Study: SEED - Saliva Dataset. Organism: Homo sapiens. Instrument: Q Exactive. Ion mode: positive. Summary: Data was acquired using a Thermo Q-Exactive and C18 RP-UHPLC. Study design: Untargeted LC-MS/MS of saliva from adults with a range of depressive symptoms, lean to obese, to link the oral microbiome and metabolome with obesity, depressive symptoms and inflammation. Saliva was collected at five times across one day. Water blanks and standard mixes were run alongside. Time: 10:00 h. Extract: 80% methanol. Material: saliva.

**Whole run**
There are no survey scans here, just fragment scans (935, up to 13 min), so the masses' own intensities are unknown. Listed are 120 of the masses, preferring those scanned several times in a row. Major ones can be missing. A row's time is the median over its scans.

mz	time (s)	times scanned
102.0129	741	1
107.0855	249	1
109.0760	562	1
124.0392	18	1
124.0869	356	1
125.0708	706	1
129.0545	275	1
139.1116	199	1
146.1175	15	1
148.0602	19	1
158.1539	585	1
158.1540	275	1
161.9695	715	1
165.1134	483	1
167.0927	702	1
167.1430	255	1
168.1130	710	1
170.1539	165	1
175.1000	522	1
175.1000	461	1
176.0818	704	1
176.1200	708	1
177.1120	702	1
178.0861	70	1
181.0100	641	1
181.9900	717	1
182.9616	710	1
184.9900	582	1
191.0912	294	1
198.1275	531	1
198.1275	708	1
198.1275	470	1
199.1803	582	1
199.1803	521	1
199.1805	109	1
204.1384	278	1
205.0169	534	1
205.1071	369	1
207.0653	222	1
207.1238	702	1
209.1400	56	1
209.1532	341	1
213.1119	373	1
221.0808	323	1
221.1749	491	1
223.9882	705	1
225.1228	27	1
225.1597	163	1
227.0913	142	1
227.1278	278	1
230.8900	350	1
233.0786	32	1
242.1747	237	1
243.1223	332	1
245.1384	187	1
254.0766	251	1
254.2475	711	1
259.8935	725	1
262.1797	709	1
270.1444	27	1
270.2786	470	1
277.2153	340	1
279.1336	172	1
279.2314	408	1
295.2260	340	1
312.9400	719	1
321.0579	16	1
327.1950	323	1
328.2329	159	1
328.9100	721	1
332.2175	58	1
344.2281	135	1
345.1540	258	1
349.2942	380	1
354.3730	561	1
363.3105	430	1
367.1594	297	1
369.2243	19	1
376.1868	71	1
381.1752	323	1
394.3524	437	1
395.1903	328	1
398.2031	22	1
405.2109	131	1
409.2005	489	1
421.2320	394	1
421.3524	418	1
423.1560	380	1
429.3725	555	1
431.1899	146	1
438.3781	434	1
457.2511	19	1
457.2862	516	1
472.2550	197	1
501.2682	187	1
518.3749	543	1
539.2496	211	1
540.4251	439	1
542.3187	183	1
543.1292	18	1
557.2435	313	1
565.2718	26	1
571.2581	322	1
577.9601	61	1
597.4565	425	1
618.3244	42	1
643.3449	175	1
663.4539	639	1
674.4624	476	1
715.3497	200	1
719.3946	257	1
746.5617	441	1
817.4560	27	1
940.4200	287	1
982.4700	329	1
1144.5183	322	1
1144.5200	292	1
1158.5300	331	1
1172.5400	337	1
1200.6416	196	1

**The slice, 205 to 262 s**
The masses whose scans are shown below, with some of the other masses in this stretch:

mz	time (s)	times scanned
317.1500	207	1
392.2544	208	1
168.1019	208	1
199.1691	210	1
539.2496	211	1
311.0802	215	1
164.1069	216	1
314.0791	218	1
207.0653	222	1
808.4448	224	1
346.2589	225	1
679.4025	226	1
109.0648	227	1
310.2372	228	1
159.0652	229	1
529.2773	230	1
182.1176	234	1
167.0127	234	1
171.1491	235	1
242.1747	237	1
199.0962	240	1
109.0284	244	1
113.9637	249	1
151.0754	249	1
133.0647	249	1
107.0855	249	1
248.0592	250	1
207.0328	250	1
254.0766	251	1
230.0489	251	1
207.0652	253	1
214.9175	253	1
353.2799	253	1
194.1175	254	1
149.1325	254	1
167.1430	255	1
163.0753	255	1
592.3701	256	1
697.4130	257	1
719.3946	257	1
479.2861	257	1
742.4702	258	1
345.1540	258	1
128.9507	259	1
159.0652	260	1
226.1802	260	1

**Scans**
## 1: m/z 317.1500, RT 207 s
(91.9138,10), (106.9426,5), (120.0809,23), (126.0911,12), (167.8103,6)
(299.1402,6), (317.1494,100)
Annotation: Tentative composition C17H21N2O4+.
Annotated peaks: m/z 317.1494 precursor; m/z 299.1402 C17H19N2O3+ (H2O lost); m/z 126.0911 C7H12NO+ (C10H9NO3 lost); m/z 120.0809 C8H10N+ (C9H11NO4 lost)

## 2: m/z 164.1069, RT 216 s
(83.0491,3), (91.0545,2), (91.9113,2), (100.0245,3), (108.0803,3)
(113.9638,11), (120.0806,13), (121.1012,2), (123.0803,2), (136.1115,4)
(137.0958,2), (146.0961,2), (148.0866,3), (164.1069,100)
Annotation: C10H14NO+; most likely C10H13NO as [M+H]+. No structure assigned.
Annotated peaks: m/z 164.1069 precursor; m/z 146.0961 C10H12N+ (H2O lost); m/z 137.0958 C9H13O+ (HCN lost); m/z 136.1115 C9H14N+ (CO lost); m/z 123.0803 C8H11O+ (C2H3N lost); m/z 121.1012 C9H13+ (HNCO lost); m/z 120.0806 C8H10N+ (C2H4O lost); m/z 108.0803 C7H10N+ (C3H4O lost); m/z 91.0545 C7H7+ (C3H7NO lost); m/z 83.0491 C5H7O+ (C5H7N lost)

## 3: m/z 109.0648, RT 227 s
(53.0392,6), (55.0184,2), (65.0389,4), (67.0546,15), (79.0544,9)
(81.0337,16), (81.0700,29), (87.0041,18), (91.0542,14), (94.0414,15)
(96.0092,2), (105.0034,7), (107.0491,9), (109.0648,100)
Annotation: C7H9O+; most likely C7H8O as [M+H]+. No structure assigned.
Possible structures for C7H8O [M+H]+ (probability): p-cresol, Cc1ccc(O)cc1: 0.19; O-Cresol, Cc1ccccc1O: 0.10; Cc1cccc(O)c1: 0.05; Benzyl alcohol, OCc1ccccc1: 0.04; none of these: 0.62
Annotated peaks: m/z 109.0648 precursor; m/z 94.0414 C6H6O+•; m/z 91.0542 C7H7+ (H2O lost); m/z 81.0700 C6H9+ (CO lost); m/z 81.0337 C5H5O+ (C2H4 lost); m/z 79.0544 C6H7+ (CH2O lost); m/z 67.0546 C5H7+ (C2H2O lost); m/z 65.0389 C5H5+ (C2H4O lost); m/z 55.0184 C3H3O+ (C4H6 lost); m/z 53.0392 C4H5+ (C3H4O lost)

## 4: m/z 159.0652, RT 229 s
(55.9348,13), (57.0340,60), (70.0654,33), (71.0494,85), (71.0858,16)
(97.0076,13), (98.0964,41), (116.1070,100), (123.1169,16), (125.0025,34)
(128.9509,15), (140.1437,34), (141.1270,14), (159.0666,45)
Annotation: Low-mass fragments fit 71.0858 C5H11+, 71.0494 C4H7O+, 57.0340 C3H5O+. No confident formula. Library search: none.

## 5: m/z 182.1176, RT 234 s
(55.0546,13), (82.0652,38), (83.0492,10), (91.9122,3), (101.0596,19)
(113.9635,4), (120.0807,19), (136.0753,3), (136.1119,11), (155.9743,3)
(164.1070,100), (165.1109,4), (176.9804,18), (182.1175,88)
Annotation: C10H16NO2+; most likely C10H15NO2 as [M+H]+. No structure assigned.
Possible structures for C10H15NO2 [M+H]+ (probability): Cc1cccn1CCCCC(=O)O (in silico): 0.06; 5-(3-methyl-1H-pyrrol-2-yl)pentanoic acid, Cc1cc[nH]c1CCCCC(=O)O: 0.05; 5-(3-methylpyrrol-1-yl)pentanoic acid, Cc1ccn(CCCCC(=O)O)c1: 0.05; none of these: 0.84
Annotated peaks: m/z 182.1175 precursor; m/z 164.1070 C10H14NO+ (H2O lost); m/z 136.1119 C9H14N+ (CH2O2 lost); m/z 120.0807 C8H10N+ (C2H6O2 lost); m/z 101.0596 C5H9O2+ (C5H7N lost); m/z 83.0492 C5H7O+ (C5H9NO lost); m/z 82.0652 C5H8N+ (C5H8O2 lost); m/z 55.0546 C4H7+ (C6H9NO2 lost)

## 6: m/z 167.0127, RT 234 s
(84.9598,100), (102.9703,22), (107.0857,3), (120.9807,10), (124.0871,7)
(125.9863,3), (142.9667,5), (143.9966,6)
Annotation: Likely calcium adduct ion: CaC5H7N2O2+.

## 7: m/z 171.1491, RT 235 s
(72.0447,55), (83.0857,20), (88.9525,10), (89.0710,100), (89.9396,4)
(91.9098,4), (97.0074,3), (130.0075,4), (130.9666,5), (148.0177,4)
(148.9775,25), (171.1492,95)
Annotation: C9H19N2O+; most likely C9H18N2O as [M+H]+. No structure assigned. This scan alone may not settle the call.
Possible structures for C9H18N2O [M+H]+ (probability): 3-Cyclohexyl-1,1-dimethylurea, CN(C)C(=O)NC1CCCCC1: 0.45; none of these: 0.55
Annotated peaks: m/z 171.1492 precursor; m/z 89.0710 C3H9N2O+ (C6H10 lost); m/z 83.0857 C6H11+ (C3H8N2O lost); m/z 72.0447 C3H6NO+ (C6H13N lost)

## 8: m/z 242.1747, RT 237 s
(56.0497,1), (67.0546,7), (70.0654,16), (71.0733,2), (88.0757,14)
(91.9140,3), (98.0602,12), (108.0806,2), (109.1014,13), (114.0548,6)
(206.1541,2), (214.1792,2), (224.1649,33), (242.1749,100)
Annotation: Composition C13H24NO3+; not identified further.
Annotated peaks: m/z 242.1749 precursor; m/z 224.1649 C13H22NO2+ (H2O lost); m/z 214.1792 C12H24NO2+ (CO lost); m/z 206.1541 C13H20NO+ (2 H2O lost); m/z 114.0548 C5H8NO2+ (C8H16O lost); m/z 109.1014 C8H13+ (C5H11NO3 lost); m/z 108.0806 C7H10N+ (C6H14O3 lost); m/z 98.0602 C5H8NO+ (C8H16O2 lost); m/z 88.0757 C4H10NO+ (C9H14O2 lost); m/z 70.0654 C4H8N+ (C9H16O3 lost); m/z 67.0546 C5H7+ (C8H17NO3 lost)

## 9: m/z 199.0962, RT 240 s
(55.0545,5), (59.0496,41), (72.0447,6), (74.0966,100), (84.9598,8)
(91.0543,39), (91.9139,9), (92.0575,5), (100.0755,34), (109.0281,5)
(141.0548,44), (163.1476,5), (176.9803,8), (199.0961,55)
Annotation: C10H15O4+; most likely C10H14O4 as [M+H]+. No structure assigned.

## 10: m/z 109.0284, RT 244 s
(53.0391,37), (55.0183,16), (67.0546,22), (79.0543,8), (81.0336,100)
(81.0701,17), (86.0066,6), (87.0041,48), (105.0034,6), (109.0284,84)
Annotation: Composition C6H5O2+; not identified further.
Possible structures (probability): 1,4-benzoquinone, O=C1C=CC(=O)C=C1 as [M+H]+: 0.27; 5-Hydroxymethyl-2-furancarboxaldehyde, O=Cc1ccc(CO)o1 as [M+H-H2O]+: 0.10; 1,2-Benzoquinone, O=C1C=CC=CC1=O as [M+H]+: 0.06; none of these: 0.57
Annotated peaks: m/z 109.0284 precursor; m/z 81.0336 C5H5O+ (CO lost); m/z 55.0183 C3H3O+ (C3H2O lost); m/z 53.0391 C4H5+ (C2O2 lost)

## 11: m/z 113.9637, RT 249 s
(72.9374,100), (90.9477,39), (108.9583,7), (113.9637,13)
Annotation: Likely iron adduct ion: FeC2H4NO+.

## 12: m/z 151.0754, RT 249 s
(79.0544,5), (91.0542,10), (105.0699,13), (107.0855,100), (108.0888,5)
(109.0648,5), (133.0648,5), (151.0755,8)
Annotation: Composition C9H11O2+; not identified further.
Annotated peaks: m/z 151.0755 precursor; m/z 133.0648 C9H9O+ (H2O lost); m/z 109.0648 C7H9O+ (C2H2O lost); m/z 107.0855 C8H11+ (CO2 lost); m/z 105.0699 C8H9+ (CH2O2 lost); m/z 91.0542 C7H7+ (C2H4O2 lost); m/z 79.0544 C6H7+ (C3H4O2 lost)

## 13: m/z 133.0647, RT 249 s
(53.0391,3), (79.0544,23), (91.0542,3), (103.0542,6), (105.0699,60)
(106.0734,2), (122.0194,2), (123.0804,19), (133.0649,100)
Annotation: Composition C9H9O+; not identified further.
Annotated peaks: m/z 133.0649 precursor; m/z 105.0699 C8H9+ (CO lost); m/z 103.0542 C8H7+ (CH2O lost); m/z 91.0542 C7H7+ (C2H2O lost); m/z 79.0544 C6H7+ (C3H2O lost); m/z 53.0391 C4H5+ (C5H4O lost)

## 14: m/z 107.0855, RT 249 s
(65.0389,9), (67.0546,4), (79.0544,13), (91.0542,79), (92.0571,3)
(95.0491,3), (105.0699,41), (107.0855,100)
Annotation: Composition C8H11+; not identified further.
Annotated peaks: m/z 107.0855 precursor; m/z 91.0542 C7H7+ (CH4 lost); m/z 79.0544 C6H7+ (C2H4 lost); m/z 67.0546 C5H7+ (C3H4 lost); m/z 65.0389 C5H5+ (C3H6 lost)

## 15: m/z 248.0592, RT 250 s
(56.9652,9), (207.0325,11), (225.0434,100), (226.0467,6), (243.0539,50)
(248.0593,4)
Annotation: Likely siloxane background ion.

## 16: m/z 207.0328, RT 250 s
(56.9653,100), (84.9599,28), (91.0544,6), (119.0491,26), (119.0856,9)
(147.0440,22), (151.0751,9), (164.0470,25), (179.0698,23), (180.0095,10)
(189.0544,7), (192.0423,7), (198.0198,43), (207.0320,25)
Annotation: Likely calcium adduct ion: CaC9H11O3+.

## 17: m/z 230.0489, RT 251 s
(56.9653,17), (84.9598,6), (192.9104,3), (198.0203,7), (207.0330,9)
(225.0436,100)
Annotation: Likely siloxane background ion.

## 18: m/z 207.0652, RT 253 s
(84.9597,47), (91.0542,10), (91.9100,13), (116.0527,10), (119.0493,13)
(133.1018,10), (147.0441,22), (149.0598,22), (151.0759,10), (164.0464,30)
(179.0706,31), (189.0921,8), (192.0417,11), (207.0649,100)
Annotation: Composition C11H11O4+; not identified further.
Annotated peaks: m/z 207.0649 precursor; m/z 192.0417 C10H8O4+•; m/z 179.0706 C10H11O3+ (CO lost); m/z 164.0464 C9H8O3+•; m/z 151.0759 C9H11O2+ (C2O2 lost); m/z 149.0598 C9H9O2+ (C2H2O2 lost); m/z 147.0441 C9H7O2+ (C2H4O2 lost); m/z 119.0493 C8H7O+ (C3H4O3 lost); m/z 91.0542 C7H7+ (C4H4O4 lost)

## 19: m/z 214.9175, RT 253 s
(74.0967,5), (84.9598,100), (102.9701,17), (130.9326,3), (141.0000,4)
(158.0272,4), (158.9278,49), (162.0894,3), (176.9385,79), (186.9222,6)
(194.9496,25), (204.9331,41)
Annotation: Likely inorganic or metal-containing ion.

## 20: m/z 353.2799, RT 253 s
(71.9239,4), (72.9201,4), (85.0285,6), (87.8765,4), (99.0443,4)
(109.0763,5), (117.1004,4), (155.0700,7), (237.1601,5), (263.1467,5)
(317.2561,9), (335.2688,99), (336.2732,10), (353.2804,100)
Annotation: Tentative composition C20H37N2O3+.
Annotated peaks: m/z 353.2804 precursor; m/z 335.2688 C20H35N2O2+ (H2O lost); m/z 237.1601 C13H21N2O2+ (C7H16O lost); m/z 155.0700 C8H11O3+ (C12H26N2 lost); m/z 109.0763 C6H9N2+; m/z 99.0443 C5H7O2+; m/z 85.0285 C4H5O2+

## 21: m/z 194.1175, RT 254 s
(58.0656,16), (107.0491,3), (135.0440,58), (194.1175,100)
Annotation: Tentatively (4-carboxyphenyl)methyl-trimethylazanium, C[N+](C)(C)Cc1ccc(C(=O)O)cc1 (C11H16NO2, [M]+).
Possible structures for C11H16NO2 [M]+ (probability): (4-carboxyphenyl)methyl-trimethylazanium, C[N+](C)(C)Cc1ccc(C(=O)O)cc1: 0.58; (3-carboxyphenyl)methyl-trimethylazanium, C[N+](C)(C)Cc1cccc(C(=O)O)c1: 0.06; none of these: 0.36
Annotated peaks: m/z 194.1175 precursor; m/z 135.0440 C8H7O2+ (C3H9N lost); m/z 107.0491 C7H7O+ (C4H9NO lost); m/z 58.0656 C3H8N+ (C8H8O2 lost)

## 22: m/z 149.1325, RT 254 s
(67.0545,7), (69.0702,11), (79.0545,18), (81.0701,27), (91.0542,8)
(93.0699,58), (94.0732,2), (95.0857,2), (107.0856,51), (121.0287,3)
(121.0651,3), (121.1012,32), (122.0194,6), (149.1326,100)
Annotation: Composition C11H17+; not identified further.
Annotated peaks: m/z 149.1326 precursor; m/z 121.1012 C9H13+ (C2H4 lost); m/z 107.0856 C8H11+ (C3H6 lost); m/z 93.0699 C7H9+ (C4H8 lost); m/z 91.0542 C7H7+ (C4H10 lost); m/z 81.0701 C6H9+ (C5H8 lost); m/z 79.0545 C6H7+ (C5H10 lost); m/z 69.0702 C5H9+ (C6H8 lost); m/z 67.0545 C5H7+ (C6H10 lost)

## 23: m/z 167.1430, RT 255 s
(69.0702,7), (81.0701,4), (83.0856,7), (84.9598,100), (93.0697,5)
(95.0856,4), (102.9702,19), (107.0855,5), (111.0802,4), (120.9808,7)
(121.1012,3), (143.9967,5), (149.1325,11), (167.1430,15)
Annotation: Composition C11H19O+; not identified further. Much of the strong signal is not assigned to this ion.

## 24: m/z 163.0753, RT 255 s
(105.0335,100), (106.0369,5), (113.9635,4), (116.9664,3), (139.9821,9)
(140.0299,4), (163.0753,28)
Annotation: Composition C10H11O2+; not identified further.
Possible structures (probability): 3-hydroxypropyl benzoate, O=C(OCCCO)c1ccccc1 as [M+H-H2O]+: 0.05; Benzoylacetone, CC(=O)CC(=O)c1ccccc1 as [M+H]+: 0.05; Allyl benzoate, C=CCOC(=O)c1ccccc1 as [M+H]+: 0.04; none of these: 0.86
Annotated peaks: m/z 163.0753 precursor; m/z 105.0335 C7H5O+ (C3H6O lost)

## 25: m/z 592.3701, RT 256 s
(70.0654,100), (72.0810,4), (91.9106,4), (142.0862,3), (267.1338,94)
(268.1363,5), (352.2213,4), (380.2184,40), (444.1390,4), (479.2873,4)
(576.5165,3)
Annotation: Low-mass fragments fit 70.0654 C4H8N+. Often a marker: 70.0654 (proline immonium); isomers are possible. No confident formula. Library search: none.

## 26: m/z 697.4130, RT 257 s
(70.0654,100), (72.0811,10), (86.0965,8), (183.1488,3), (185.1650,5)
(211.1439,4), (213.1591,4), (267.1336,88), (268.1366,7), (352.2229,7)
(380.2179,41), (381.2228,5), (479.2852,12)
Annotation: Low-mass fragments fit 86.0965 C5H12N+, 72.0811 C4H10N+, 70.0654 C4H8N+. Often a marker: 70.0654 (proline immonium); isomers are possible. No confident formula. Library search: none.

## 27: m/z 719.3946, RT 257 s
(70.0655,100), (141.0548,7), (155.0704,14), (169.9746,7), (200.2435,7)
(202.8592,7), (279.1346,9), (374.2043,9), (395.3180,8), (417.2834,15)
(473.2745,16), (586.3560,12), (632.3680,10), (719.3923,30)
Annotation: Low-mass fragments fit 155.0704 C8H11O3+, 141.0548 C7H9O3+, 70.0655 C4H8N+. Often a marker: 70.0655 (proline immonium); isomers are possible. No confident formula. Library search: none.

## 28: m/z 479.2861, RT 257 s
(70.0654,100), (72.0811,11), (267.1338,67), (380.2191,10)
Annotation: Tentative composition C24H39N4O6+.
Annotated peaks: m/z 380.2191 C19H30N3O5+ (C5H9NO lost); m/z 267.1338 C13H19N2O4+; m/z 72.0811 C4H10N+; m/z 70.0654 C4H8N+

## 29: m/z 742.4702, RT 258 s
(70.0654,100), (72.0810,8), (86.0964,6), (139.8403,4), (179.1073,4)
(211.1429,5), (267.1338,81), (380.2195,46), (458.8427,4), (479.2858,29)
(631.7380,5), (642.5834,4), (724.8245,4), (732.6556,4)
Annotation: Low-mass fragments fit 86.0964 C5H12N+, 72.0810 C4H10N+, 70.0654 C4H8N+. Often a marker: 70.0654 (proline immonium); isomers are possible. No confident formula. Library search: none.

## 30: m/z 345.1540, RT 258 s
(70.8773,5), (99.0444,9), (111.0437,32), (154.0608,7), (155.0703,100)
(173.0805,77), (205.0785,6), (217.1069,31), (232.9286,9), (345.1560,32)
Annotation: Tentative composition C16H25O8+.
Annotated peaks: m/z 345.1560 precursor; m/z 217.1069 C10H17O5+ (C6H8O3 lost); m/z 173.0805 C8H13O4+ (C8H12O4 lost); m/z 155.0703 C8H11O3+ (C8H14O5 lost); m/z 111.0437 C6H7O2+; m/z 99.0444 C5H7O2+

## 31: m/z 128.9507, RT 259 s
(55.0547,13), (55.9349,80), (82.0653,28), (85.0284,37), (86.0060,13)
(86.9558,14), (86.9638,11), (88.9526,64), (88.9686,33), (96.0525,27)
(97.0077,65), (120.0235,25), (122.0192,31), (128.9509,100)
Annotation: Likely inorganic or metal-containing ion. This scan alone may not settle the call.

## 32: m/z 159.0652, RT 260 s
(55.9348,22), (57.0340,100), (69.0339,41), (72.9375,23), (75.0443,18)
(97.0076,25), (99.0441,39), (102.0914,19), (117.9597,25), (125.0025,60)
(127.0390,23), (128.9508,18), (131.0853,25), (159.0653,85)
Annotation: Composition C7H11O4+; not identified further.

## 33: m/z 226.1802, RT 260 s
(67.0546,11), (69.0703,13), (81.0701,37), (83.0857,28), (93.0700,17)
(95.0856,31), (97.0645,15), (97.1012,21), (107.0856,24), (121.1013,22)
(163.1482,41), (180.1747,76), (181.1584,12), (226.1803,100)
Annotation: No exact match. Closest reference: FA 13:1;O2 ([M+H-H2O]+ 227.1642), shifted by -0.9840 (+HN -O). That gives C13H24NO2+. Probably O replaced by NH (such as acid to amide); the site is not known. Treat the relationship as a lead only.
Annotated peaks: m/z 226.1803 precursor; m/z 181.1584 C12H21O+ (CH3NO lost); m/z 180.1747 C12H22N+ (CH2O2 lost); m/z 163.1482 C12H19+ (CH5NO2 lost); m/z 121.1013 C9H13+ (C4H11NO2 lost); m/z 107.0856 C8H11+ (C5H13NO2 lost); m/z 97.1012 C7H13+ (C6H11NO2 lost); m/z 97.0645 C6H9O+ (C7H15NO lost); m/z 95.0856 C7H11+ (C6H13NO2 lost); m/z 93.0700 C7H9+ (C6H15NO2 lost); m/z 83.0857 C6H11+ (C7H13NO2 lost); m/z 81.0701 C6H9+ (C7H15NO2 lost); m/z 69.0703 C5H9+ (C8H15NO2 lost); m/z 67.0546 C5H7+ (C8H17NO2 lost)

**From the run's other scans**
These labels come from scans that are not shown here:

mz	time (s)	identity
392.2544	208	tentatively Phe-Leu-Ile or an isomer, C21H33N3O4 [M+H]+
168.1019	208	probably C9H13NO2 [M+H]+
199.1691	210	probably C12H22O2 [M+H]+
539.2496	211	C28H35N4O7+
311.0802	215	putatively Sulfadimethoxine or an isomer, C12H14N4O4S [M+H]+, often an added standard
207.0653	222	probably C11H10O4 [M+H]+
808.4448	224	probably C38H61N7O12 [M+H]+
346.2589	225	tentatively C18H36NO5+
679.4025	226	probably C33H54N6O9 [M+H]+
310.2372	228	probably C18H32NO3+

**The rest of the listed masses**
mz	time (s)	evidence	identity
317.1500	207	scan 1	tentatively C17H21N2O4+
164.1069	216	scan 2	probably C10H13NO [M+H]+
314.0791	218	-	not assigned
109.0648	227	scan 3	probably C7H8O [M+H]+
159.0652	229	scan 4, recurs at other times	not assigned (perhaps background, or a peak's tail)
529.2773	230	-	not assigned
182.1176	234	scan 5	probably C10H15NO2 [M+H]+
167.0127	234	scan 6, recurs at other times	probably a calcium adduct ion (perhaps background, or a peak's tail)
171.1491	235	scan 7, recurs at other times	probably C9H18N2O [M+H]+ (perhaps background, or a peak's tail)
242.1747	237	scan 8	C13H24NO3+
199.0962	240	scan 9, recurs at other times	probably C10H14O4 [M+H]+ (perhaps background, or a peak's tail)
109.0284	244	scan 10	C6H5O2+
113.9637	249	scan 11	probably an iron adduct ion
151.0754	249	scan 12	C9H11O2+
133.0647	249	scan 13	C9H9O+
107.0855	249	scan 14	C8H11+
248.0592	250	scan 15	probably a siloxane background ion
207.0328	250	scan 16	probably a calcium adduct ion
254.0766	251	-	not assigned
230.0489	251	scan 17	probably a siloxane background ion
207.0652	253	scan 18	C11H11O4+
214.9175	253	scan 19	probably an inorganic or metal-containing ion
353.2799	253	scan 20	tentatively C20H37N2O3+
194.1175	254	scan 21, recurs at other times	tentatively (4-carboxyphenyl)methyl-trimethylazanium, C11H16NO2 [M]+, usually a lab contaminant (perhaps background, or a peak's tail)
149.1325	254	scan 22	C11H17+
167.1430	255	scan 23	probably C11H19O+ (the spectrum may be mixed)
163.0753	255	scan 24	C10H11O2+
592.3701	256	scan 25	not assigned
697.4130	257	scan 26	not assigned
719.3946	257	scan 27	not assigned
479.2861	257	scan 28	tentatively C24H39N4O6+
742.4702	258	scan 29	not assigned
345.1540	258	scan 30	tentatively C16H25O8+
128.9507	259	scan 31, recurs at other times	probably an inorganic or metal-containing ion (perhaps background, or a peak's tail)
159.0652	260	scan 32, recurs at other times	probably C7H11O4+ (perhaps background, or a peak's tail)
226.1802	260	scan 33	C13H24NO2+